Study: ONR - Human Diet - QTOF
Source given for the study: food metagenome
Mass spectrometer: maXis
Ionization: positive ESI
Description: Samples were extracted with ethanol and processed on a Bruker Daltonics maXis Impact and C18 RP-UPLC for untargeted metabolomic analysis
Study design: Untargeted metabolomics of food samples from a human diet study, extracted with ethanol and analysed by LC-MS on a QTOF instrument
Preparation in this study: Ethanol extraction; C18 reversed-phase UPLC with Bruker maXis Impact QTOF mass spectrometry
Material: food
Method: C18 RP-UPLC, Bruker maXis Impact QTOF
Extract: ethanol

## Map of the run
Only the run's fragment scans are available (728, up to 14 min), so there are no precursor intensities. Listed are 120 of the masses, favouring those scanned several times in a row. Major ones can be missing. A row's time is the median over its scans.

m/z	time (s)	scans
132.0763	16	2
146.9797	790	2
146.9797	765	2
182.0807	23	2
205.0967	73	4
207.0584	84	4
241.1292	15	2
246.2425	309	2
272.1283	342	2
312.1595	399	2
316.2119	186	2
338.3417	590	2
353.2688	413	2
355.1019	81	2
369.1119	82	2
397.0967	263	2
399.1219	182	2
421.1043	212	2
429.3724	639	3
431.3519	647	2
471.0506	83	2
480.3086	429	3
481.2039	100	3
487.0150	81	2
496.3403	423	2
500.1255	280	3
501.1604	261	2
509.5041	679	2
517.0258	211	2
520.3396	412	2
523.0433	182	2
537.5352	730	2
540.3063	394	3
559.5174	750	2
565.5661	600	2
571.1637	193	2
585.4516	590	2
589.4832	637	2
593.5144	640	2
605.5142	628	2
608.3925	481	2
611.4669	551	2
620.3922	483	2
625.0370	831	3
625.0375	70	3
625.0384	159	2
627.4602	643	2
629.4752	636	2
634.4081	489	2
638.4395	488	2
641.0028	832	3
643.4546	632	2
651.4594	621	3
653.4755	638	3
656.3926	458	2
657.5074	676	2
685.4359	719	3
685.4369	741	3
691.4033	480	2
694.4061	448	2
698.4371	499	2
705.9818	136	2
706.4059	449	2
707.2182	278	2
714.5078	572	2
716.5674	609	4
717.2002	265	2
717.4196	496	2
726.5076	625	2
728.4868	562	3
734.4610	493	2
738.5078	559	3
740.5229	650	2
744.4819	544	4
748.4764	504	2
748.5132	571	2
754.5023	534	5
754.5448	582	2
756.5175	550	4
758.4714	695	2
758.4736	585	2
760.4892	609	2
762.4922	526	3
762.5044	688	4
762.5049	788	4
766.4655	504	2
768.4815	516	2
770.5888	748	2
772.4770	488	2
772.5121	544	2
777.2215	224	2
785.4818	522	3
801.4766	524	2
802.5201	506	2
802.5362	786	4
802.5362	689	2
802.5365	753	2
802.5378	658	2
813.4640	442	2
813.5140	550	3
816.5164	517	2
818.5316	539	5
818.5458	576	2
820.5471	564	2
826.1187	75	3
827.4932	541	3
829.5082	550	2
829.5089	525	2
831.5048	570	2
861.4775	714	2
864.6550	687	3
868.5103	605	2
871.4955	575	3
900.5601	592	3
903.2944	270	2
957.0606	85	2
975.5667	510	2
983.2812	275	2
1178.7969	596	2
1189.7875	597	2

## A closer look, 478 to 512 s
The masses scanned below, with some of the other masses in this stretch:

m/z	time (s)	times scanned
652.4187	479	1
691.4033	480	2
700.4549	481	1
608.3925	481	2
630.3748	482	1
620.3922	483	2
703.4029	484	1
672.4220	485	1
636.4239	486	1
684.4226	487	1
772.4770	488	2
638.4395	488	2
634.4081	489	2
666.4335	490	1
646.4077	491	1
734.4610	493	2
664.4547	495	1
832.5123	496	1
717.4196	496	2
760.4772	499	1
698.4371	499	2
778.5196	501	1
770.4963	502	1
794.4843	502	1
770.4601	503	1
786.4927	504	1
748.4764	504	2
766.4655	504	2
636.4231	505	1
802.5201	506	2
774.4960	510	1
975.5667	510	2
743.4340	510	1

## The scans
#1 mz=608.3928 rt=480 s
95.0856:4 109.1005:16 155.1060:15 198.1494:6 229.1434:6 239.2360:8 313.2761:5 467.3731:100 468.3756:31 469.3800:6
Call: Ion formula C30H59NO9P+; adduct and structure open. (p = 1.00).
Assigned peaks:
- 95.0856 C7H11+
- 109.1005 C8H13+
- 155.1060 C9H15O2+
- 229.1434 C12H21O4+
- 239.2360 C16H31O+
- 467.3731 C28H51O5+

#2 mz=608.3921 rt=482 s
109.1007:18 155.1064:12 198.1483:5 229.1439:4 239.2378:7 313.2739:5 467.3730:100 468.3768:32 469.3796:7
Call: Ion formula C30H59NO9P+; adduct and structure open. (p = 1.00).
Assigned peaks:
- 109.1007 C8H13+
- 155.1064 C9H15O2+
- 198.1483 C11H20NO2+
- 229.1439 C12H21O4+
- 313.2739 C19H37O3+
- 467.3730 C28H51O5+

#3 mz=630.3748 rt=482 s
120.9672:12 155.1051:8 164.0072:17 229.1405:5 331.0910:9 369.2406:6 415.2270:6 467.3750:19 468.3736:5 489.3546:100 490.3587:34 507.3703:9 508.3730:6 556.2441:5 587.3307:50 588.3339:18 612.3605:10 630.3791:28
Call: C30H58NNaO9P+; most likely C30H58NO9P as [M+Na]+. No structure assigned. (p = 0.86). Likely class: Glycerophospholipids.
Assigned peaks:
- 164.0072 C2H8NNaO4P+
- 229.1405 C10H22NaO4+
- 331.0910 C12H21NaO7P+
- 369.2406 C17H38O6P+
- 489.3546 C28H50NaO5+
- 508.3730 C26H55NO6P+
- 587.3307 C28H53NaO9P+ loss of C2H5N
- 612.3605 C30H56NNaO8P+ loss of H2O
- 630.3791 C30H58NNaO9P+ (precursor)

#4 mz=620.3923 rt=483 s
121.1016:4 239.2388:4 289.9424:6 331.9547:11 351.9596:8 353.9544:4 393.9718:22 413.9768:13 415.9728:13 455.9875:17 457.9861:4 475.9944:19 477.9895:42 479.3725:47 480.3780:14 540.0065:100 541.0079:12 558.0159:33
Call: Best ion formula, uncertain: C31H59NO9P+. A better scan would help confirm this. Much of the strong signal is not assigned to this ion.

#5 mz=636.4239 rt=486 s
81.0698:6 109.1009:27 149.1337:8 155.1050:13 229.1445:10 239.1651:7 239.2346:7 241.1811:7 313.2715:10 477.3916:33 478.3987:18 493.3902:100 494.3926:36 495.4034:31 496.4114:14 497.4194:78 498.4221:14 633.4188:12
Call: Neutral losses: C2H8NO4P to 495.4034. Fragments with one fitting formula: 109.1009 C8H13+, 81.0698 C6H9+.

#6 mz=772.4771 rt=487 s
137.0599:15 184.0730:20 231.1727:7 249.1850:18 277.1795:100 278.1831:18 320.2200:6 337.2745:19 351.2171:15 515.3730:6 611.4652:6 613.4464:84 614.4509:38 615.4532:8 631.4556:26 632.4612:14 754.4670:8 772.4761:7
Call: Neutral losses: C2H8NO4P to 631.4556. Fragments with one fitting formula: 137.0599 C8H9O2+.

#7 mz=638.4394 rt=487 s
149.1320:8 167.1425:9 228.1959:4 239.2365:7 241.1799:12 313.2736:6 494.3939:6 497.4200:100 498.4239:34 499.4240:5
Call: Ion formula C32H65NO9P+; adduct and structure open. (p = 1.00). Likely class: Glycerophospholipids.
Assigned peaks:
- 149.1320 C11H17+
- 167.1425 C11H19O+
- 228.1959 C13H26NO2+
- 239.2365 C16H31O+
- 241.1799 C14H25O3+
- 313.2736 C19H37O3+
- 494.3939 C26H57NO5P+
- 497.4200 C30H57O5+

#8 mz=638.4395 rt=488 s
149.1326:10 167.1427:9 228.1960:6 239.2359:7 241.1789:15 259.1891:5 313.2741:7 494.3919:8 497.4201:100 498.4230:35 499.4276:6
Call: Ion formula C32H65NO9P+; adduct and structure open. (p = 1.00).
Assigned peaks:
- 149.1326 C11H17+
- 167.1427 C11H19O+
- 228.1960 C13H26NO2+
- 239.2359 C16H31O+
- 241.1789 C14H25O3+
- 259.1891 C14H27O4+
- 313.2741 C19H37O3+
- 497.4201 C30H57O5+

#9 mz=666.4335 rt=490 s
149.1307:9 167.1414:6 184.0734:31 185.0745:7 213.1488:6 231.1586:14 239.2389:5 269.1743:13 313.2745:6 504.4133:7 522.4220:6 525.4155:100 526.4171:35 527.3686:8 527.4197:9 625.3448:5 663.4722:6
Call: Ion formula C33H65NO10P+; adduct and structure open. (p = 0.99).
Assigned peaks:
- 213.1488 C12H21O3+
- 231.1586 C12H23O4+
- 269.1743 C15H25O4+
- 525.4155 C31H57O6+
- 527.3686 C26H56O8P+

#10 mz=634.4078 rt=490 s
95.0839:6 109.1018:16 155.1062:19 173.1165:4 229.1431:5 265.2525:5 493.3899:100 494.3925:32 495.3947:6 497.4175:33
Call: Best ion formula, uncertain: C32H61NO9P+.
Assigned peaks:
- 109.1018 C8H13+
- 155.1062 C9H15O2+
- 173.1165 C9H17O3+
- 229.1431 C12H21O4+
- 265.2525 C18H33O+
- 497.4175 C30H57O5+

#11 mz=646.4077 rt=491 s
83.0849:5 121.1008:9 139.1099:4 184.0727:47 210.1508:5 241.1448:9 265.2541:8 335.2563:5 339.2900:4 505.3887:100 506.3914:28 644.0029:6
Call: Best ion formula, uncertain: C33H61NO9P+. (p = 0.76). Likely class: Glycerophospholipids.
Assigned peaks:
- 83.0849 C6H11+
- 121.1008 C9H13+
- 335.2563 C21H35O3+
- 339.2900 C21H39O3+
- 505.3887 C31H53O5+

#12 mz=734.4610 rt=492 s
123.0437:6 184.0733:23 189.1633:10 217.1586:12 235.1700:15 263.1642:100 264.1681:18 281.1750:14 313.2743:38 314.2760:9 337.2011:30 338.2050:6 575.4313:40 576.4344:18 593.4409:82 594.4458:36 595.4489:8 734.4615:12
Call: Neutral losses: C2H8NO4P to 593.4409. Fragments with one fitting formula: 123.0437 C7H7O2+.

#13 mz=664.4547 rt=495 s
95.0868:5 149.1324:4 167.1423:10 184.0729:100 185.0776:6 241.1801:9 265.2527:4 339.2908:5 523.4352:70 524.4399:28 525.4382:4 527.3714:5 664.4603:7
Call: Ion formula C34H67NO9P+; adduct and structure open. (p = 0.92).
Assigned peaks:
- 149.1324 C11H17+
- 167.1423 C11H19O+
- 241.1801 C14H25O3+
- 265.2527 C18H33O+
- 523.4352 C32H59O5+
- 664.4603 C34H67NO9P+ (precursor)

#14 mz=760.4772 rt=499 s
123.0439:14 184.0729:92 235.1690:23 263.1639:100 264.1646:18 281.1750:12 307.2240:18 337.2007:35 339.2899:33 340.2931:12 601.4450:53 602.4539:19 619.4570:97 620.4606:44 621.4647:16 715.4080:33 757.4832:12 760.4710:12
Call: Ion formula C39H71NO11P+; adduct and structure open. (p = 0.96).
Assigned peaks:
- 123.0439 C7H7O2+
- 235.1690 C15H23O2+
- 263.1639 C16H23O3+
- 281.1750 C16H25O4+
- 337.2007 C19H29O5+
- 339.2899 C21H39O3+
- 602.4539 C33H65NO6P+
- 619.4570 C37H63O7+
- 760.4710 C39H71NO11P+ (precursor)

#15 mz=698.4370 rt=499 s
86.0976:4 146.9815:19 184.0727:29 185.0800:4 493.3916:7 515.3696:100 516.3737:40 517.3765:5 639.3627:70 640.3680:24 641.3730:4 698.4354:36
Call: Best ion formula, uncertain: C35H66NNaO9P+.
Assigned peaks:
- 146.9815 C2H5NaO4P+
- 185.0800 C9H13O4+
- 639.3627 C32H57NaO9P+ loss of C3H9N
- 698.4354 C35H66NNaO9P+ (precursor)

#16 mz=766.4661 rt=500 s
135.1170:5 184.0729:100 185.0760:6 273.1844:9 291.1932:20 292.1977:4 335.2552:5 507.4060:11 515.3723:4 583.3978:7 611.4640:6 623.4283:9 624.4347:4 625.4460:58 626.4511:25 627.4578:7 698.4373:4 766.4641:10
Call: Best ion formula, uncertain: C41H69NO10P+. (p = 0.81).
Assigned peaks:
- 135.1170 C10H15+
- 273.1844 C18H25O2+
- 507.4060 C34H53NO2+•
- 515.3723 C32H51O5+
- 611.4640 C39H63O5+
- 625.4460 C39H61O6+
- 627.4578 C39H63O6+
- 698.4373 C37H65NO9P+ loss of C4H4O
- 766.4641 C41H69NO10P+ (precursor)

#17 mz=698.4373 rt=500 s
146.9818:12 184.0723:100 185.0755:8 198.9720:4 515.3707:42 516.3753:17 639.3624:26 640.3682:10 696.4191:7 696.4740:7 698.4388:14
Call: Ion formula C35H66NNaO9P+; adduct and structure open. (p = 0.93).
Assigned peaks:
- 146.9818 C2H5NaO4P+
- 639.3624 C32H57NaO9P+ loss of C3H9N
- 698.4388 C35H66NNaO9P+ (precursor)

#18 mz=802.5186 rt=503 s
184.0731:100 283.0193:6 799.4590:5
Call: C42H77NO11P+; most likely C42H76NO11P as [M+H]+. No structure assigned. (p = 0.70).
Assigned peaks:
- 283.0193 C8H12O9P+

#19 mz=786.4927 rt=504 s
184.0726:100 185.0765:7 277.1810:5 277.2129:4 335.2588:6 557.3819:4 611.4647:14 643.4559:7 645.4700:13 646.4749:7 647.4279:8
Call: Best ion formula, uncertain: C41H73NO11P+. (p = 0.76). Likely class: Glycerophospholipids.
Assigned peaks:
- 335.2588 C21H35O3+
- 645.4700 C39H65O7+
- 647.4279 C34H64O9P+

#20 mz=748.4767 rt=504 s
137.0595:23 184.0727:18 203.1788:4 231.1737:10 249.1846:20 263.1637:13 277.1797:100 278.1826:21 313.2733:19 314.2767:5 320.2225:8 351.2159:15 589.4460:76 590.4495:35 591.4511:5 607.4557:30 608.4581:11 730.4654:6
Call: Best ion formula, uncertain: C38H71NO11P+. (p = 0.59).
Assigned peaks:
- 137.0595 C8H9O2+
- 203.1788 C15H23+
- 231.1737 C16H23O+
- 249.1846 C16H25O2+
- 263.1637 C16H23O3+
- 277.1797 C17H25O3+
- 313.2733 C19H37O3+
- 320.2225 C19H30NO3+
- 351.2159 C20H31O5+
- 589.4460 C36H61O6+
- 607.4557 C36H63O7+
- 730.4654 C38H69NO10P+ loss of H2O

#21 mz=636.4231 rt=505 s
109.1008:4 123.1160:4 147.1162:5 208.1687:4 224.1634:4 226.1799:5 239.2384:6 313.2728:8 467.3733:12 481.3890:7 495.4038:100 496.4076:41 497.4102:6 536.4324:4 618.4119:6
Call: Ion formula C32H63NO9P+; adduct and structure open. (p = 1.00).
Assigned peaks:
- 109.1008 C8H13+
- 123.1160 C9H15+
- 147.1162 C11H15+
- 208.1687 C13H22NO+
- 224.1634 C13H22NO2+
- 226.1799 C13H24NO2+
- 313.2728 C19H37O3+
- 467.3733 C28H51O5+
- 481.3890 C29H53O5+
- 495.4038 C30H55O5+
- 618.4119 C32H61NO8P+ loss of H2O

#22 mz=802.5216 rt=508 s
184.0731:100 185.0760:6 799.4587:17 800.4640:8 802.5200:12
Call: Best ion formula, uncertain: C42H77NO11P+. (p = 0.72)

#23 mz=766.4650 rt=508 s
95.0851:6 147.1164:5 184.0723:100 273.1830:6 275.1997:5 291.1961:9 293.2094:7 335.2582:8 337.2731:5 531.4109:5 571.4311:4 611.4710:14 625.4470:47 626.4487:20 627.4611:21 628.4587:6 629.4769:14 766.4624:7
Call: Best ion formula, uncertain: C41H69NO10P+. (p = 0.81). Likely class: Glycerophospholipids.
Assigned peaks:
- 95.0851 C7H11+
- 147.1164 C11H15+
- 273.1830 C18H25O2+
- 275.1997 C18H27O2+
- 291.1961 C18H27O3+
- 293.2094 C18H29O3+
- 335.2582 C21H35O3+
- 337.2731 C21H37O3+
- 625.4470 C39H61O6+
- 627.4611 C39H63O6+
- 629.4769 C39H65O6+
- 766.4624 C41H69NO10P+ (precursor)

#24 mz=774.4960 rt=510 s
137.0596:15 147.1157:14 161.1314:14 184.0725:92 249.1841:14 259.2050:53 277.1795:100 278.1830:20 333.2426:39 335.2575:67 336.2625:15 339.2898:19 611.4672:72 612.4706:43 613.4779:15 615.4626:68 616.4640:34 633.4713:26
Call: Fragments with one fitting formula: 161.1314 C12H17+, 147.1157 C11H15+.

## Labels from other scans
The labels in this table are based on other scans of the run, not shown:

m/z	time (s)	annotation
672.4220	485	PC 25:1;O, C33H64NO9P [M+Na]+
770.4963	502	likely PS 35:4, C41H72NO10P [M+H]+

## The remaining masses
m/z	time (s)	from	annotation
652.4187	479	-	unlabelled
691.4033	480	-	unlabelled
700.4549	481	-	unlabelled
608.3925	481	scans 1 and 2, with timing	probably [M+H]+ of the molecule that gives 630.3748 (C30H58NO9P)
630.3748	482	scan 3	probably C30H58NO9P [M+Na]+
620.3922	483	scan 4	tentatively C31H59NO9P+ (the spectrum may be mixed)
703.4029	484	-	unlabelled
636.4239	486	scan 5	unlabelled
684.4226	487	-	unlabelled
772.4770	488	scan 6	unlabelled
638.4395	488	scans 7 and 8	C32H65NO9P+
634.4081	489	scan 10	tentatively C32H61NO9P+
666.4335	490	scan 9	C33H65NO10P+
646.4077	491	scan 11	tentatively C33H61NO9P+
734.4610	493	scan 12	unlabelled
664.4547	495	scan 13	C34H67NO9P+
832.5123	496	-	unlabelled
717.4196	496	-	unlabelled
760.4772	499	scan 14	C39H71NO11P+
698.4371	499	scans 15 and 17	tentatively C35H66NNaO9P+
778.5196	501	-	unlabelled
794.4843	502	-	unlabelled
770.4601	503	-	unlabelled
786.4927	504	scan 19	tentatively C41H73NO11P+
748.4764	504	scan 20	tentatively C38H71NO11P+
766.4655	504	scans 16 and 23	tentatively C41H69NO10P+
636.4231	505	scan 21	C32H63NO9P+
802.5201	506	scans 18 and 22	probably C42H76NO11P [M+H]+
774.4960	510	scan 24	unlabelled
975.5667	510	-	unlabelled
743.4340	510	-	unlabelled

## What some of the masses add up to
- At 482 s, 2 masses probably come from one molecule, C30H58NO9P: 630.3748 [M+Na]+ and 608.3925 [M+H]+.